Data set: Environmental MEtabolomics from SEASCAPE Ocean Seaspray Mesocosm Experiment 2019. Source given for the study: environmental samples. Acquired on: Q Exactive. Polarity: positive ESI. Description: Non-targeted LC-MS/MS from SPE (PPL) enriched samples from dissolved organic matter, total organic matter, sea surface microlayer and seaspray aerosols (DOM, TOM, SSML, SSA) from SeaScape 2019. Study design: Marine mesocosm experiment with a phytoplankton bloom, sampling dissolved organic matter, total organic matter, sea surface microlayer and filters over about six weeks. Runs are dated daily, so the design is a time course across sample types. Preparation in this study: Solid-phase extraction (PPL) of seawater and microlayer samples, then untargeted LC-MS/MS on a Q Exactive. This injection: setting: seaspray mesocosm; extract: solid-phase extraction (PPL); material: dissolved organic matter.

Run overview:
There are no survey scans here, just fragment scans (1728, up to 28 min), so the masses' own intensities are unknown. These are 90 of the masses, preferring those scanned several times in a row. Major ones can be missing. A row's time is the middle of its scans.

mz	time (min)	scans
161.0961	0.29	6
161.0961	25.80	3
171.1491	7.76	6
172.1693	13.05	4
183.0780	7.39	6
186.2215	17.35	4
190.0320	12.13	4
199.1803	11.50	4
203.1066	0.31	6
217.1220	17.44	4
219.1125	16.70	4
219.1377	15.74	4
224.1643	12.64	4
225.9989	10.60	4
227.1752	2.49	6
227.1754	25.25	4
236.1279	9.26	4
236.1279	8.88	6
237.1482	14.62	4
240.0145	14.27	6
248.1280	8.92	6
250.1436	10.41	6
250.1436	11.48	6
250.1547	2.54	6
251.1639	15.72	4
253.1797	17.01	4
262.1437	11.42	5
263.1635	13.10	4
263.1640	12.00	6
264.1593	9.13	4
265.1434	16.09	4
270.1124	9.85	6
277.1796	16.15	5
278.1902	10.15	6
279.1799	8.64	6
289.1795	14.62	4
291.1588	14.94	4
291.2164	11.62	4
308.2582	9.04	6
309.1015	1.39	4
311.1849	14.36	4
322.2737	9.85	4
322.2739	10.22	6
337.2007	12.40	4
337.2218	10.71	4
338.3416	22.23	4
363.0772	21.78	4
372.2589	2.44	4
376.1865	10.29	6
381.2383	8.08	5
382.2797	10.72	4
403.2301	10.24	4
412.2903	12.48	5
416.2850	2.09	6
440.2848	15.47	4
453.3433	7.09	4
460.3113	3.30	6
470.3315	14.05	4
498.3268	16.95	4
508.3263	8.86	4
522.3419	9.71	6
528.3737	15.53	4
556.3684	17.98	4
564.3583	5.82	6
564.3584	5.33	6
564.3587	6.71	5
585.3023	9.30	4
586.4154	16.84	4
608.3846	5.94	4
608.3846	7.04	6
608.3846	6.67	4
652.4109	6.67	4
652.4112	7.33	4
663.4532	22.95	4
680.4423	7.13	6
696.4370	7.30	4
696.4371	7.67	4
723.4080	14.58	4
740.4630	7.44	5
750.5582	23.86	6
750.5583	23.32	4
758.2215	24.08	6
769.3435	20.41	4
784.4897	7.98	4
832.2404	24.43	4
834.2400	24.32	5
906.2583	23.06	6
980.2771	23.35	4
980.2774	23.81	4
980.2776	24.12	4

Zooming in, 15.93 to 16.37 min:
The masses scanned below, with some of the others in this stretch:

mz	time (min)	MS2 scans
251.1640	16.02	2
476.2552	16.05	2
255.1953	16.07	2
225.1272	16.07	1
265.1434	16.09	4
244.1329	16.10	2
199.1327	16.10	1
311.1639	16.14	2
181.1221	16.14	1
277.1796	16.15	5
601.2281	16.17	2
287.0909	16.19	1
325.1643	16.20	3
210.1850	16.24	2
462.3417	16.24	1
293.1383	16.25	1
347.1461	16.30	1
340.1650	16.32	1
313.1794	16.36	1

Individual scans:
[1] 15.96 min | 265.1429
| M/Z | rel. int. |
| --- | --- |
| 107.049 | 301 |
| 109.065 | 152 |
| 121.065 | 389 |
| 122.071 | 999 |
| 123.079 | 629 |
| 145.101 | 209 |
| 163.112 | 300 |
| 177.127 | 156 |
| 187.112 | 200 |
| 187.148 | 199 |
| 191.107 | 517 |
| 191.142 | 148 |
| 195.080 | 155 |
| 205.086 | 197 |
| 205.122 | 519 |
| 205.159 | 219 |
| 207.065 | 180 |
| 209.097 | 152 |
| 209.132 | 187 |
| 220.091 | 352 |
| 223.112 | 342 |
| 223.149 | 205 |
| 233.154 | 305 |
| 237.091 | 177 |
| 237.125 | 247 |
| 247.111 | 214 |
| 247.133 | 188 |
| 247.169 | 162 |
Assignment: The ion is C15H21O4+. (p = 0.97).
Peak assignments:
  m/z 107.049 C7H7O+
  m/z 109.065 C7H9O+
  m/z 121.065 C8H9O+
  m/z 123.079 C8H11O+
  m/z 145.101 C11H13+
  m/z 163.112 C11H15O+
  m/z 177.127 C12H17O+ (C3H4O3 lost)
  m/z 187.112 C13H15O+ (C2H6O3 lost)
  m/z 187.148 C14H19+ (CH2O4 lost)
  m/z 191.107 C12H15O2+ (C3H6O2 lost)
  m/z 191.142 C13H19O+ (C2H2O3 lost)
  m/z 195.080 C14H11O+
  m/z 205.086 C12H13O3+ (C3H8O lost)
  m/z 205.122 C13H17O2+ (C2H4O2 lost)
  m/z 207.065 C11H11O4+ (C4H10 lost)
  m/z 247.133 C15H19O3+ (H2O lost)

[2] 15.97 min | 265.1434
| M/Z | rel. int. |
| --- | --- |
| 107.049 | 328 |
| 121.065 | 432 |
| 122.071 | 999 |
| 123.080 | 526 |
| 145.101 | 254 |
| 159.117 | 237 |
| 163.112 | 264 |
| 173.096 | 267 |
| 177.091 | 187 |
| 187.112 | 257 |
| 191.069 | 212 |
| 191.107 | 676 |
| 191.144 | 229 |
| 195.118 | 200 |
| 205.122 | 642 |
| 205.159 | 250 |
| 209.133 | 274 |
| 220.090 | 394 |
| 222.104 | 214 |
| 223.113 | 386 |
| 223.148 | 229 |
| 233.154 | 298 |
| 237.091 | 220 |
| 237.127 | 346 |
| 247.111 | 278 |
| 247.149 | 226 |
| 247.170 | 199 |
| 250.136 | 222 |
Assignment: The ion is C15H21O4+. (p = 0.97).
Peak assignments:
  m/z 107.049 C7H7O+
  m/z 121.065 C8H9O+
  m/z 123.080 C8H11O+
  m/z 145.101 C11H13+
  m/z 159.117 C12H15+
  m/z 163.112 C11H15O+
  m/z 173.096 C12H13O+ (C3H8O3 lost)
  m/z 177.091 C11H13O2+ (C4H8O2 lost)
  m/z 187.112 C13H15O+ (C2H6O3 lost)
  m/z 191.069 C11H11O3+ (C4H10O lost)
  m/z 191.107 C12H15O2+ (C3H6O2 lost)
  m/z 191.144 C13H19O+ (C2H2O3 lost)
  m/z 205.122 C13H17O2+ (C2H4O2 lost)

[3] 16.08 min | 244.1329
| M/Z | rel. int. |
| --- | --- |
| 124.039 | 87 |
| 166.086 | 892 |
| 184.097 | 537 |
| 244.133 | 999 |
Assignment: C15H18NO2+; most likely C15H17NO2 as [M+H]+. No structure assigned. (p = 0.73).
Peak assignments:
  m/z 124.039 C6H6NO2+
  m/z 166.086 C9H12NO2+ (C6H6 lost)
  m/z 244.133 C15H18NO2+ (precursor)

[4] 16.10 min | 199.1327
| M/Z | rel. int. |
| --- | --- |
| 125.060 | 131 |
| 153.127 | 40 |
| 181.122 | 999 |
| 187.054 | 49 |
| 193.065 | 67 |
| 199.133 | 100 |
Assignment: The ion is C11H19O3+. (p = 1.00).
Peak assignments:
  m/z 125.060 C7H9O2+ (C4H10O lost)
  m/z 153.127 C10H17O+ (CH2O2 lost)
  m/z 181.122 C11H17O2+ (H2O lost)
  m/z 199.133 C11H19O3+ (precursor)

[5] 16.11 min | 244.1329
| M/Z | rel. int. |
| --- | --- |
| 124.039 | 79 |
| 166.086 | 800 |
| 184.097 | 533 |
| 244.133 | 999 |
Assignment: C15H18NO2+; most likely C15H17NO2 as [M+H]+. No structure assigned. (p = 0.73).
Peak assignments:
  m/z 124.039 C6H6NO2+
  m/z 166.086 C9H12NO2+ (C6H6 lost)
  m/z 244.133 C15H18NO2+ (precursor)

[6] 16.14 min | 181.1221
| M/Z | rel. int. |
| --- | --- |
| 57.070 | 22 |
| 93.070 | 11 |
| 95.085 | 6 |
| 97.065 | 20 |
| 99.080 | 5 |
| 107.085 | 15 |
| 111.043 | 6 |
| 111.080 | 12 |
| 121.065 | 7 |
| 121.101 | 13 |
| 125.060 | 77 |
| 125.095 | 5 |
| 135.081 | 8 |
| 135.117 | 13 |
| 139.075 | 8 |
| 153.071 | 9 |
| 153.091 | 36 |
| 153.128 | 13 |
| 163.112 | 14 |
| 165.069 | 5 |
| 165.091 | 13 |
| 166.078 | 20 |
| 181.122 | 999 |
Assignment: The ion is C11H17O2+. (p = 1.00).
Peak assignments:
  m/z 57.070 C4H9+
  m/z 93.070 C7H9+ (C4H8O2 lost)
  m/z 95.085 C7H11+ (C4H6O2 lost)
  m/z 97.065 C6H9O+ (C5H8O lost)
  m/z 99.080 C6H11O+ (C5H6O lost)
  m/z 107.085 C8H11+ (C3H6O2 lost)
  m/z 111.043 C6H7O2+ (C5H10 lost)
  m/z 111.080 C7H11O+ (C4H6O lost)
  m/z 121.065 C8H9O+ (C3H8O lost)
  m/z 121.101 C9H13+ (C2H4O2 lost)
  m/z 125.060 C7H9O2+ (C4H8 lost)
  m/z 125.095 C8H13O+ (C3H4O lost)
  m/z 135.081 C9H11O+ (C2H6O lost)
  m/z 135.117 C10H15+ (CH2O2 lost)
  m/z 139.075 C8H11O2+ (C3H6 lost)
  m/z 153.091 C9H13O2+ (C2H4 lost)
  m/z 153.128 C10H17O+ (CO lost)
  m/z 163.112 C11H15O+ (H2O lost)
  m/z 165.091 C10H13O2+ (CH4 lost)
  m/z 181.122 C11H17O2+ (precursor)

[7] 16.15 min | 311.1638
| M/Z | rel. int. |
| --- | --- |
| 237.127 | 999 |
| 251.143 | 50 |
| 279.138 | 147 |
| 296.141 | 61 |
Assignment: The ion is C20H23O3+. (p = 1.00).
Peak assignments:
  m/z 237.127 C17H17O+ (C3H6O2 lost)
  m/z 251.143 C18H19O+ (C2H4O2 lost)
  m/z 279.138 C19H19O2+ (CH4O lost)

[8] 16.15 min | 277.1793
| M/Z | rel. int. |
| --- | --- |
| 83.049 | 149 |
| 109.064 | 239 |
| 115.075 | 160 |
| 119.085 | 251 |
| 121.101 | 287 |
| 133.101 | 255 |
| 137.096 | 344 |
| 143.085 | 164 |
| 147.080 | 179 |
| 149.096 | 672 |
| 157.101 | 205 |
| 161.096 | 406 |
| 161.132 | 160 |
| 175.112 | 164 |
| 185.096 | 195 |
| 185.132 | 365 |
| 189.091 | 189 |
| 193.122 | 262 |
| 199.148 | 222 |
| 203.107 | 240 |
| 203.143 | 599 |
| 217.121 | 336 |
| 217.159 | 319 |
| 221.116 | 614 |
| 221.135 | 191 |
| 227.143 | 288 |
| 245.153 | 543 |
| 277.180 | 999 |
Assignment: The ion is C17H25O3+. (p = 1.00).
Peak assignments:
  m/z 83.049 C5H7O+
  m/z 109.064 C7H9O+
  m/z 115.075 C6H11O2+
  m/z 119.085 C9H11+
  m/z 121.101 C9H13+
  m/z 133.101 C10H13+
  m/z 137.096 C9H13O+
  m/z 143.085 C11H11+
  m/z 147.080 C10H11O+
  m/z 149.096 C10H13O+
  m/z 157.101 C12H13+
  m/z 161.096 C11H13O+
  m/z 161.132 C12H17+
  m/z 175.112 C12H15O+
  m/z 185.132 C14H17+ (C3H8O3 lost)
  m/z 189.091 C12H13O2+ (C5H12O lost)
  m/z 193.122 C12H17O2+ (C5H8O lost)
  m/z 199.148 C15H19+ (C2H6O3 lost)
  m/z 203.107 C13H15O2+ (C4H10O lost)
  m/z 203.143 C14H19O+ (C3H6O2 lost)
  m/z 217.121 C14H17O2+ (C3H8O lost)
  m/z 217.159 C15H21O+ (C2H4O2 lost)
  m/z 221.116 C13H17O3+ (C4H8 lost)
  m/z 227.143 C16H19O+
  m/z 245.153 C16H21O2+ (CH4O lost)
  m/z 277.180 C17H25O3+ (precursor)

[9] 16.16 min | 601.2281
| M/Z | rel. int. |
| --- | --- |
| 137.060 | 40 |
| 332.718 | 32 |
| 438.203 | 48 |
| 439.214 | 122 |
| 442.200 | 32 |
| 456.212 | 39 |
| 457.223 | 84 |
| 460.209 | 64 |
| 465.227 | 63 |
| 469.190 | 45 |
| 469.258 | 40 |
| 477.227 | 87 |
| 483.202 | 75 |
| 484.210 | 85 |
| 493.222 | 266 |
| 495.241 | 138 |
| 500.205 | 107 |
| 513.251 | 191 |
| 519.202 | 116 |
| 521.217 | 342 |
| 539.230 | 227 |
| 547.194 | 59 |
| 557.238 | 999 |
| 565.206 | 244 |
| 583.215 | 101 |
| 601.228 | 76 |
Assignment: C32H33N4O8+; most likely C32H32N4O8 as [M+H]+. No structure assigned. (p = 0.81).
Peak assignments:
  m/z 438.203 C24H28N3O5+
  m/z 439.214 C29H29NO3+•
  m/z 457.223 C27H29N4O3+
  m/z 483.202 C28H27N4O4+
  m/z 484.210 C30H30NO5+
  m/z 539.230 C31H31N4O5+ (CH2O3 lost)
  m/z 557.238 C31H33N4O6+ (CO2 lost)
  m/z 565.206 C32H29N4O6+ (2 H2O lost)
  m/z 601.228 C32H33N4O8+ (precursor)

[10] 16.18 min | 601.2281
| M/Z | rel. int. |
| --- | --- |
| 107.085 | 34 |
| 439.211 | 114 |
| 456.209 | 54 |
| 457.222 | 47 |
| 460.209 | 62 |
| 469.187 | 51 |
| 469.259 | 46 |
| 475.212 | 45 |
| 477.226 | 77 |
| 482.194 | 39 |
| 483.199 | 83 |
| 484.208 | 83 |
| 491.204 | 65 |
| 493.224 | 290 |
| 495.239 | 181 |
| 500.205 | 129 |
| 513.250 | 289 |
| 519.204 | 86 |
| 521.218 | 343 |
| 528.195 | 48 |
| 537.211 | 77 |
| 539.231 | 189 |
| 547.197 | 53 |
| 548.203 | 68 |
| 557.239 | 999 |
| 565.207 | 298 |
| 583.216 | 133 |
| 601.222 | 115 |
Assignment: C32H33N4O8+; most likely C32H32N4O8 as [M+H]+. No structure assigned. (p = 0.82).
Peak assignments:
  m/z 469.187 C27H25N4O4+
  m/z 469.259 C29H33N4O2+
  m/z 477.226 C29H33O6+
  m/z 495.239 C30H31N4O3+
  m/z 513.250 C30H33N4O4+ (C2O4 lost)
  m/z 547.197 C32H27N4O5+ (3 H2O lost)
  m/z 548.203 C29H30N3O8+ (C3H3N lost)
  m/z 557.239 C31H33N4O6+ (CO2 lost)
  m/z 565.207 C32H29N4O6+ (2 H2O lost)
  m/z 601.222 C32H33N4O8+ (precursor)

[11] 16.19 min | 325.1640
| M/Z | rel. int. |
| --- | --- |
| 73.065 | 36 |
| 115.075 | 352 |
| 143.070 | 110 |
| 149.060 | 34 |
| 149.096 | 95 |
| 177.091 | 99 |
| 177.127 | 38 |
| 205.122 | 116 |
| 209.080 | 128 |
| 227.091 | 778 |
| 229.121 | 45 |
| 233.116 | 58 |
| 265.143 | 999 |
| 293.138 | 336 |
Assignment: C17H25O6+; most likely C17H24O6 as [M+H]+. No structure assigned. (p = 0.88).
Peak assignments:
  m/z 115.075 C6H11O2+
  m/z 143.070 C7H11O3+
  m/z 149.096 C10H13O+
  m/z 177.091 C11H13O2+
  m/z 205.122 C13H17O2+
  m/z 209.080 C11H13O4+
  m/z 227.091 C11H15O5+ (C6H10O lost)
  m/z 233.116 C14H17O3+ (C3H8O3 lost)
  m/z 265.143 C15H21O4+ (C2H4O2 lost)
  m/z 293.138 C16H21O5+ (CH4O lost)

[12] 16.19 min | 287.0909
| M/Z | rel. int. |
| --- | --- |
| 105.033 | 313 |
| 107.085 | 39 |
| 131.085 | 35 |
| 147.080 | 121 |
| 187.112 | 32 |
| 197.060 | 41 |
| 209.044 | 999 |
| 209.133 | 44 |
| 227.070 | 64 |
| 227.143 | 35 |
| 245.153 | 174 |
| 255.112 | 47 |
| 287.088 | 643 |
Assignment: Neutral losses: C6H6 to 209.044. Ranked ion formulas (unconfirmed): C16H15O5+, score 0.87. If right, neutral C16H14O5, [M+H]+. Under C16H15O5+: peaks explained: 227.070 C14H11O3+, 209.044 C10H9O5+, 197.060 C13H9O2+, 147.080 C10H11O+, 105.033 C7H5O+. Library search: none.

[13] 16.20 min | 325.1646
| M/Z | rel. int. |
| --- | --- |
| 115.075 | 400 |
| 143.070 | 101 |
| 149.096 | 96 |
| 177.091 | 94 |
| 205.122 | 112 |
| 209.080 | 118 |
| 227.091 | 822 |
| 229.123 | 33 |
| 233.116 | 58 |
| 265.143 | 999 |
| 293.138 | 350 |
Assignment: C17H25O6+; most likely C17H24O6 as [M+H]+. No structure assigned. (p = 0.88).
Peak assignments:
  m/z 115.075 C6H11O2+
  m/z 143.070 C7H11O3+
  m/z 149.096 C10H13O+
  m/z 177.091 C11H13O2+
  m/z 205.122 C13H17O2+
  m/z 209.080 C11H13O4+
  m/z 227.091 C11H15O5+ (C6H10O lost)
  m/z 233.116 C14H17O3+ (C3H8O3 lost)
  m/z 265.143 C15H21O4+ (C2H4O2 lost)
  m/z 293.138 C16H21O5+ (CH4O lost)

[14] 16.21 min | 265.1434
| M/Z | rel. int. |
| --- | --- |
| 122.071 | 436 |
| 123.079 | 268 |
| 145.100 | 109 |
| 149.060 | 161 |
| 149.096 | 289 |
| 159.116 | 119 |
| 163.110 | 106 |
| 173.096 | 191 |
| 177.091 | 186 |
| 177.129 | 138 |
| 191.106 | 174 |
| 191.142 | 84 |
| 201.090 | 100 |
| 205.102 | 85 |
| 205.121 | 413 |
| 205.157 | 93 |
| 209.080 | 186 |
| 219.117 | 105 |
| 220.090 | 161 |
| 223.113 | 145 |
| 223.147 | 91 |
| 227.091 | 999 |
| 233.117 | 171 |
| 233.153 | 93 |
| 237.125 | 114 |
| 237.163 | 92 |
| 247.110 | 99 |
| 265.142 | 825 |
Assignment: Tentative composition C15H21O4+.

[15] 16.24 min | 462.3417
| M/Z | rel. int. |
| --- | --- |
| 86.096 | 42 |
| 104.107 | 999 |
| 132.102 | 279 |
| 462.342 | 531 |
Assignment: [M+H]+ of C24H47NO7; a weak lead is LDGCC 14:0, CCCCCCCCCCCCCC(=O)OCC(O)COC(OCC[N+](C)(C)C)C(=O)[O-] or something close to it. (p = 0.63).
Peak assignments:
  m/z 86.096 C5H12N+
  m/z 104.107 C5H14NO+
  m/z 132.102 C6H14NO2+
  m/z 462.342 C24H48NO7+ (precursor)

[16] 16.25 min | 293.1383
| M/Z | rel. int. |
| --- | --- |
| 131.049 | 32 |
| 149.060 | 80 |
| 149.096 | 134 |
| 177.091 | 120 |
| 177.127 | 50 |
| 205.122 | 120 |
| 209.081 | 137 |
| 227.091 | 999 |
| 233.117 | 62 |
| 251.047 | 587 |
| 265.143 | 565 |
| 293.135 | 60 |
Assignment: Tentative composition C16H21O5+. (p = 0.73).
Peak assignments:
  m/z 149.060 C9H9O2+
  m/z 149.096 C10H13O+
  m/z 177.091 C11H13O2+
  m/z 177.127 C12H17O+
  m/z 205.122 C13H17O2+ (C3H4O3 lost)
  m/z 209.081 C11H13O4+ (C5H8O lost)
  m/z 227.091 C11H15O5+ (C5H6 lost)
  m/z 233.117 C14H17O3+ (C2H4O2 lost)
  m/z 265.143 C15H21O4+ (CO lost)
  m/z 293.135 C16H21O5+ (precursor)

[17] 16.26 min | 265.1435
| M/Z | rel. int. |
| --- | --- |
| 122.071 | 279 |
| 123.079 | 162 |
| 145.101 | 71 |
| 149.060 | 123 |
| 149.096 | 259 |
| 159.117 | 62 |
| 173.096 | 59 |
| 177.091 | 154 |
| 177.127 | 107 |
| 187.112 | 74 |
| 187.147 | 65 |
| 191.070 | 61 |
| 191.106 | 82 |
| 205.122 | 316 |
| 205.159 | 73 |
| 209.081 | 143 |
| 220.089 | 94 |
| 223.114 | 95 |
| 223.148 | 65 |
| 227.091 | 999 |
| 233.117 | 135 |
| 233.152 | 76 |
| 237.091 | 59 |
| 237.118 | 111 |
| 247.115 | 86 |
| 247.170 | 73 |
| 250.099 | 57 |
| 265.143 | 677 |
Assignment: Tentative composition C15H21O4+. (p = 0.77).
Peak assignments:
  m/z 123.079 C8H11O+
  m/z 145.101 C11H13+
  m/z 149.060 C9H9O2+
  m/z 149.096 C10H13O+
  m/z 159.117 C12H15+
  m/z 173.096 C12H13O+ (C3H8O3 lost)
  m/z 177.091 C11H13O2+ (C4H8O2 lost)
  m/z 177.127 C12H17O+ (C3H4O3 lost)
  m/z 187.112 C13H15O+ (C2H6O3 lost)
  m/z 187.147 C14H19+ (CH2O4 lost)
  m/z 191.070 C11H11O3+ (C4H10O lost)
  m/z 191.106 C12H15O2+ (C3H6O2 lost)
  m/z 205.122 C13H17O2+ (C2H4O2 lost)
  m/z 209.081 C11H13O4+ (C4H8 lost)
  m/z 233.117 C14H17O3+ (CH4O lost)
  m/z 265.143 C15H21O4+ (precursor)

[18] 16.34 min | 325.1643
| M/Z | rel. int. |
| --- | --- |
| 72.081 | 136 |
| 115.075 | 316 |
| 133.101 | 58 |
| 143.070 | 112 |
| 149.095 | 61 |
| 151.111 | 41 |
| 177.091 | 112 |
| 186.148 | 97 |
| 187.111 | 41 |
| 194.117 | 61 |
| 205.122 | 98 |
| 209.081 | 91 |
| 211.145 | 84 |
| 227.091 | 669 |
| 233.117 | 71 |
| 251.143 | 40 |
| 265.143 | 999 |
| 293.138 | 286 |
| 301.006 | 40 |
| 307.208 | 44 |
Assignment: C17H25O6+; most likely C17H24O6 as [M+H]+. No structure assigned. (p = 0.87).
Peak assignments:
  m/z 115.075 C6H11O2+
  m/z 133.101 C10H13+
  m/z 143.070 C7H11O3+
  m/z 149.095 C10H13O+
  m/z 151.111 C10H15O+
  m/z 177.091 C11H13O2+
  m/z 187.111 C13H15O+
  m/z 205.122 C13H17O2+
  m/z 209.081 C11H13O4+
  m/z 227.091 C11H15O5+ (C6H10O lost)
  m/z 233.117 C14H17O3+ (C3H8O3 lost)
  m/z 265.143 C15H21O4+ (C2H4O2 lost)
  m/z 293.138 C16H21O5+ (CH4O lost)

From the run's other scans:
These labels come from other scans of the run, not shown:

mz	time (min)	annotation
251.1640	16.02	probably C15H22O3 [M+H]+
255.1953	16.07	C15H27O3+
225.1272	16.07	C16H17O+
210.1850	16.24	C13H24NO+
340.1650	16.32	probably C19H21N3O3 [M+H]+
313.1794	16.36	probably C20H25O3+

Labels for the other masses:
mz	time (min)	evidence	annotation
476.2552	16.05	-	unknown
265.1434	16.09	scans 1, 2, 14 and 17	C15H21O4+
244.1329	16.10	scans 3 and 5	probably C15H17NO2 [M+H]+
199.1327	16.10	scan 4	C11H19O3+
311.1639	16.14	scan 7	C20H23O3+
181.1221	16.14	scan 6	C11H17O2+
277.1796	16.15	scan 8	C17H25O3+
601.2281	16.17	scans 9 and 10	probably C32H32N4O8 [M+H]+
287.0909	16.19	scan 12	unknown
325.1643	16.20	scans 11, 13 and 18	probably C17H24O6 [M+H]+
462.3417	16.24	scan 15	tentatively LDGCC 14:0 or an isomer, C24H47NO7 [M+H]+
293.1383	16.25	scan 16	tentatively C16H21O5+
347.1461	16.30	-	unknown